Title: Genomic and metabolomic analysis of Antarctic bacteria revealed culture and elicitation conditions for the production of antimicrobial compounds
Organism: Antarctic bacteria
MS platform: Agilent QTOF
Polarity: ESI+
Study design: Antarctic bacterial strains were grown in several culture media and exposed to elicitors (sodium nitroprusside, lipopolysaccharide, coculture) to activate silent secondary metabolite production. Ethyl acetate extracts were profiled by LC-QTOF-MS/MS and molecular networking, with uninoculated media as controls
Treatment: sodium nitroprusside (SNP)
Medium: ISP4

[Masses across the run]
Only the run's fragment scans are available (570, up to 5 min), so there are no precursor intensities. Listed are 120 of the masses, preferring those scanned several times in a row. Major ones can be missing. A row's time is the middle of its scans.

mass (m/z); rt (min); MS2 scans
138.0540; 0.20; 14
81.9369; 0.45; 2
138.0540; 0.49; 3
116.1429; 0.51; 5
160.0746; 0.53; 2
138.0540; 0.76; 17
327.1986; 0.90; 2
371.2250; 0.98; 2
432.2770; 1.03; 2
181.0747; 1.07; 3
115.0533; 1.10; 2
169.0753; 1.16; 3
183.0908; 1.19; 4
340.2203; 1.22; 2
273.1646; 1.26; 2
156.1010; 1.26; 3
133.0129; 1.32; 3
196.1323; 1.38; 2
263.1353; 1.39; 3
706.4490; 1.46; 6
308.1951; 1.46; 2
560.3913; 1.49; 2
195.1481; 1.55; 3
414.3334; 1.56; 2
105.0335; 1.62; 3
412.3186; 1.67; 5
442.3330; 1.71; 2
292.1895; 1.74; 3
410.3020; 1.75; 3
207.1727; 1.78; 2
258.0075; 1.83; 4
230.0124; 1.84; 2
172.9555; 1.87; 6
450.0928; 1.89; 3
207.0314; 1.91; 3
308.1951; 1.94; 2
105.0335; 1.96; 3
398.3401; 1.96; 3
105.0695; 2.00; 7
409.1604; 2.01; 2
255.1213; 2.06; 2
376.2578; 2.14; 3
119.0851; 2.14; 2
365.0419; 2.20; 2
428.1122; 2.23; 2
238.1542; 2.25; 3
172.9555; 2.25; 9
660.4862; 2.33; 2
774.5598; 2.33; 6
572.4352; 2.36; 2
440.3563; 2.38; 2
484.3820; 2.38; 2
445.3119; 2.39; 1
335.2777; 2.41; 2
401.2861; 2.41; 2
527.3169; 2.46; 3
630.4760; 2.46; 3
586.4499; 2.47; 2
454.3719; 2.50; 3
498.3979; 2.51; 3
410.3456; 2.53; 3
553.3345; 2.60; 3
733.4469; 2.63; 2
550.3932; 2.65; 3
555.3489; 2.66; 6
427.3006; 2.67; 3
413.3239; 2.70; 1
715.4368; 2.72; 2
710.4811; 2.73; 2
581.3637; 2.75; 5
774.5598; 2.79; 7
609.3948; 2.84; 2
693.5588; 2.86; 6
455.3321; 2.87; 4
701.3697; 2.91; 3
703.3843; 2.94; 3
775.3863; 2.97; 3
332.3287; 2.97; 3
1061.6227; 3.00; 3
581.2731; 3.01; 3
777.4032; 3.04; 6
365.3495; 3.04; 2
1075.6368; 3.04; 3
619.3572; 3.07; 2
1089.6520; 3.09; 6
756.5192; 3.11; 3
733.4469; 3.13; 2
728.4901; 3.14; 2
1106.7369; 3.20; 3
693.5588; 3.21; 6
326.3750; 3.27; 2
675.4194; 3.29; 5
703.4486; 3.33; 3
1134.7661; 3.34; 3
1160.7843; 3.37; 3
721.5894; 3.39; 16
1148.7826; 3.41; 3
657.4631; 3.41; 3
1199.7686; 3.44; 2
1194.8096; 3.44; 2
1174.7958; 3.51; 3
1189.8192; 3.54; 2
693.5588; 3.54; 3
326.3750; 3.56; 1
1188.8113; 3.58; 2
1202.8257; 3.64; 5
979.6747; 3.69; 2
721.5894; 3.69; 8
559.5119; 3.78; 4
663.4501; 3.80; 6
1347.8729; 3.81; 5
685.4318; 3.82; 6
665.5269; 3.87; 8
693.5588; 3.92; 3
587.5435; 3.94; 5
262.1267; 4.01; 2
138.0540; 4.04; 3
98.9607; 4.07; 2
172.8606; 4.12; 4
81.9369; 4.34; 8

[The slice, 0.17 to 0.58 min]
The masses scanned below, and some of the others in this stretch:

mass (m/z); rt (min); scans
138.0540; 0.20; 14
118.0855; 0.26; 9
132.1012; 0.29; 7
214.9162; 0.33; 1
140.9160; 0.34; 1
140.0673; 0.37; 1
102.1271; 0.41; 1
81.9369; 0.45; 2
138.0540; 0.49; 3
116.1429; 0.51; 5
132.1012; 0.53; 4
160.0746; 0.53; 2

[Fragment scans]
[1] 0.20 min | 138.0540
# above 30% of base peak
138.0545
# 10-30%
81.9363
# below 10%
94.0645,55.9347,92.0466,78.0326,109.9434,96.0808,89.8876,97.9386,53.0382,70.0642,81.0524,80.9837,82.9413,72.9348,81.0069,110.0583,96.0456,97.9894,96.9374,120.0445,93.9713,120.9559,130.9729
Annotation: Ion formula probably C7H8NO2+.

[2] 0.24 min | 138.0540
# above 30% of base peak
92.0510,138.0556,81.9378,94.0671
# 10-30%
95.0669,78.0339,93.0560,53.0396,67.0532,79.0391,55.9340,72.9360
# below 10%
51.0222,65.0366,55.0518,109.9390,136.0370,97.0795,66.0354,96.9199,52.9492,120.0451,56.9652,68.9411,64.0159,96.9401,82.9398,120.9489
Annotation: The ion is C7H8NO2+. A better scan would help confirm this.

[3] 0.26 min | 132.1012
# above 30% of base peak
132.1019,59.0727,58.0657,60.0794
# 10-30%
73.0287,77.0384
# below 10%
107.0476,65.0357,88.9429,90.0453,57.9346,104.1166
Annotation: C6H14NO2+; most likely C6H13NO2 as [M+H]+. No structure assigned.
Peak assignments: 58.0657 C3H8N+ (C3H6O2 lost); 60.0794 C3H10N+ (C3H4O2 lost); 73.0287 C3H5O2+ (C3H9N lost); 132.1019 C6H14NO2+ (precursor)
Structure candidates for C6H13NO2 [M+H]+, most likely first: Beta-alanine betaine, C[N+](C)(C)CCC(=O)[O-] (0.56); something else (0.44)

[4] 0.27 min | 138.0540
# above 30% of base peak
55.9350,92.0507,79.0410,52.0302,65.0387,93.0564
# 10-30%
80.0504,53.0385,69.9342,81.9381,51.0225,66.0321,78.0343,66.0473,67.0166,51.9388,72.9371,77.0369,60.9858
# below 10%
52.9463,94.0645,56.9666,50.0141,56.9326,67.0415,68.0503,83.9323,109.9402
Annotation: The ion is C7H8NO2+.
Peak assignments: 51.0225 C4H3+ (C3H5NO2 lost); 53.0385 C4H5+ (C3H3NO2 lost); 65.0387 C5H5+ (C2H3NO2 lost); 66.0321 C4H4N+ (C3H4O2 lost); 67.0166 C4H3O+ (C3H5NO lost); 68.0503 C4H6N+ (C3H2O2 lost); 77.0369 C6H5+ (CH3NO2 lost); 78.0343 C5H4N+ (C2H4O2 lost); 80.0504 C5H6N+ (C2H2O2 lost); 92.0507 C6H6N+ (CH2O2 lost); 94.0645 C6H8N+ (CO2 lost)

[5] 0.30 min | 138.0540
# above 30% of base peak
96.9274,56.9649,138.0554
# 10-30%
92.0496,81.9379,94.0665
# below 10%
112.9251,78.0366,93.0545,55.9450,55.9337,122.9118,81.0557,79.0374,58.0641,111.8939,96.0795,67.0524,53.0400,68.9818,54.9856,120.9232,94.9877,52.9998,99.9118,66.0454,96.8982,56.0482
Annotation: The ion is C7H8NO2+. A better scan would help confirm this. Some main peaks are unassigned, so the spectrum may be mixed.

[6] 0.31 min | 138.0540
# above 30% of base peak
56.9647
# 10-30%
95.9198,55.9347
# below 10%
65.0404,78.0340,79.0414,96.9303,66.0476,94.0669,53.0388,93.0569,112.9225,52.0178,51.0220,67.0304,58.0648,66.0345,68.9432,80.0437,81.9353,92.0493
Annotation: Ion formula probably C7H8NO2+. Some main peaks are unassigned, so the spectrum may be mixed.

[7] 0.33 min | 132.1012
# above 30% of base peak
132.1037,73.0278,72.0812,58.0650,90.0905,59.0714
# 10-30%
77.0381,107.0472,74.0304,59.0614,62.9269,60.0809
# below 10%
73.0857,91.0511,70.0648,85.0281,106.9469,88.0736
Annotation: Candidate ion formulas, none certain: C6H14NO2+, score 0.42. Losses from the precursor: C2H2O to 90.0905, C3H9N to 73.0278, C2H4O2 to 72.0812. Small ions: 90.0905 C4H12NO+, 73.0278 C3H5O2+, 72.0812 C4H10N+, 70.0648 C4H8N+, 60.0809 C3H10N+, 59.0614 C2H7N2+, 58.0650 C3H8N+.

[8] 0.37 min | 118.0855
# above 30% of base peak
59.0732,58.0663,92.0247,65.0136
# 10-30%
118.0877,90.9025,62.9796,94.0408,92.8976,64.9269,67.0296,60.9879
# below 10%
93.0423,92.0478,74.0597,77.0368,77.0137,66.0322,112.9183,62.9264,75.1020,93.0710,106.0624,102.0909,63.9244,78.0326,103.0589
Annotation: Ion formula probably C5H12NO2+. Some main peaks are unassigned, so the spectrum may be mixed.

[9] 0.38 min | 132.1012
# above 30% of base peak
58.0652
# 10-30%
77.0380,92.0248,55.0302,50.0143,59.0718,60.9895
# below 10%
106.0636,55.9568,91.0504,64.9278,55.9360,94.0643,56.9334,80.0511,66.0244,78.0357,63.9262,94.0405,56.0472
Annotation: C6H14NO2+; most likely C6H13NO2 as [M+H]+. No structure assigned. A better scan would help confirm this.
Peak assignments: 58.0652 C3H8N+ (C3H6O2 lost)

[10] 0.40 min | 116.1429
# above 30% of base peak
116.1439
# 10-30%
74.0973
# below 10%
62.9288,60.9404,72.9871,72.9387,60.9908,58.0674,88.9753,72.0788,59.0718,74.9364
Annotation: C7H18N+; most likely C7H17N as [M+H]+. No structure assigned.
Peak assignments: 74.0973 C4H12N+ (C3H6 lost); 116.1439 C7H18N+ (precursor)
Structure candidates for C7H17N [M+H]+, most likely first: CCCN(CC)CC (0.26); Tuaminoheptane, CCCCCC(C)N (0.14); [CH2-][NH+](C)CC(C)(C)C (0.08); something else (0.52)

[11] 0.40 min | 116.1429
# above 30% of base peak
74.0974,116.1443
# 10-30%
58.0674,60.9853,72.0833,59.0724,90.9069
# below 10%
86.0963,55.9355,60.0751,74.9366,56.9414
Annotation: C7H18N+; most likely C7H17N as [M+H]+. No structure assigned. A better scan would help confirm this.
Peak assignments: 74.0974 C4H12N+ (C3H6 lost); 86.0963 C5H12N+ (C2H6 lost); 116.1443 C7H18N+ (precursor)
Structure candidates for C7H17N [M+H]+, most likely first: Tuaminoheptane, CCCCCC(C)N (0.39); CCCN(CC)CC (0.09); methanidyl(dipropyl)azanium, [CH2-][NH+](CCC)CCC (0.06); something else (0.46)

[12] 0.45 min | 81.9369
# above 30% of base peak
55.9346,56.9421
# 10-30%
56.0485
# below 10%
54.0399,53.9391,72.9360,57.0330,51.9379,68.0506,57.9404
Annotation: Likely inorganic or metal-containing ion.

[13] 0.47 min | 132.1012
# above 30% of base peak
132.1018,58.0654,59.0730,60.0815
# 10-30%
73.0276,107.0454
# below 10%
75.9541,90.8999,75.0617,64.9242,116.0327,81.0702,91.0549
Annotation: C6H14NO2+; most likely C6H13NO2 as [M+H]+. No structure assigned.
Peak assignments: 58.0654 C3H8N+ (C3H6O2 lost); 60.0815 C3H10N+ (C3H4O2 lost); 73.0276 C3H5O2+ (C3H9N lost); 132.1018 C6H14NO2+ (precursor)
Structure candidates for C6H13NO2 [M+H]+, most likely first: Beta-alanine betaine, C[N+](C)(C)CCC(=O)[O-] (0.55); something else (0.45)

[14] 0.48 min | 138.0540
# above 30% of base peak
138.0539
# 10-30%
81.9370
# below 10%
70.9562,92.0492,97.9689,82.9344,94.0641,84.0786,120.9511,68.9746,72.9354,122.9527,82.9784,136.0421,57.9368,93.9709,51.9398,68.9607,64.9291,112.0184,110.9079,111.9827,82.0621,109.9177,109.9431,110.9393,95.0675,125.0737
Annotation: Ion formula probably C7H8NO2+.

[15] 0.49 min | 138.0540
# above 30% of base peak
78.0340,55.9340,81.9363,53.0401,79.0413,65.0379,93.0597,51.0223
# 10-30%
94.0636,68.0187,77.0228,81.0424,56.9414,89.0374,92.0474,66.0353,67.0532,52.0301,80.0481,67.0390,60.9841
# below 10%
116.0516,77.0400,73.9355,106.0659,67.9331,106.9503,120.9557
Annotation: The ion is C7H8NO2+.

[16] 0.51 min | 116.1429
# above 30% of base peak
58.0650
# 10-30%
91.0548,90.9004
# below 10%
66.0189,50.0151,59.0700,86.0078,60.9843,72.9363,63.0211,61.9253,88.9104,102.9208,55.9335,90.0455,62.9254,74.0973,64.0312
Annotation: The ion is C7H18N+. A better scan would help confirm this.
Peak assignments: 58.0650 C3H8N+ (C4H10 lost)
Structure candidates for C7H18N [M]+, most likely first: butyl(trimethyl)azanium, CCCC[N+](C)(C)C (0.12); something else (0.88)

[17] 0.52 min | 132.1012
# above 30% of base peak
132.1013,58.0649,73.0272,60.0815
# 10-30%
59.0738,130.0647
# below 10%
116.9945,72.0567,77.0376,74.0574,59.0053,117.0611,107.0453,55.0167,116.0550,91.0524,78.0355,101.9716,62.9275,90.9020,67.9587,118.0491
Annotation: C6H14NO2+; most likely C6H13NO2 as [M+H]+. No structure assigned.
Peak assignments: 55.0167 C3H3O+; 58.0649 C3H8N+ (C3H6O2 lost); 60.0815 C3H10N+ (C3H4O2 lost); 73.0272 C3H5O2+ (C3H9N lost); 132.1013 C6H14NO2+ (precursor)
Structure candidates for C6H13NO2 [M+H]+, most likely first: Beta-alanine betaine, C[N+](C)(C)CCC(=O)[O-] (0.54); something else (0.46)

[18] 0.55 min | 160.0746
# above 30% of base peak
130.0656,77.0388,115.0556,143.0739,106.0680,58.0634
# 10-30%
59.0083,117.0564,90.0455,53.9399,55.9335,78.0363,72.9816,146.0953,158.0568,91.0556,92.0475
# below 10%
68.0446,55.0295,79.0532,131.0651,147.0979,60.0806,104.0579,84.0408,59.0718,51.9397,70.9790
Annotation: C10H10NO+; most likely C10H9NO as [M+H]+. No structure assigned.

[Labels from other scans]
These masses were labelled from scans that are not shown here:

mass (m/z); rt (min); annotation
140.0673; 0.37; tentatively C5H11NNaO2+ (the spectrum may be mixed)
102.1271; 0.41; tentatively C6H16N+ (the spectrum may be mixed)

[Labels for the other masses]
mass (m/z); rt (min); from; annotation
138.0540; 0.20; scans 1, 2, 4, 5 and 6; tentatively C7H8NO2+
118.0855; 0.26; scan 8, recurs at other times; tentatively C5H12NO2+ (the spectrum may be mixed) (perhaps background, or a peak's tail)
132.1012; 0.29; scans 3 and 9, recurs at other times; probably C6H13NO2 [M+H]+ (perhaps background, or a peak's tail)
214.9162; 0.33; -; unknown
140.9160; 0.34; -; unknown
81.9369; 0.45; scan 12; probably an inorganic or metal-containing ion
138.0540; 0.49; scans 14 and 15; tentatively C7H8NO2+
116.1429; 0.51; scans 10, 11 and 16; probably C7H17N [M+H]+
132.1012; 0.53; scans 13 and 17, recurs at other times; probably C6H13NO2 [M+H]+ (perhaps background, or a peak's tail)
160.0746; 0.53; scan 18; probably C10H9NO [M+H]+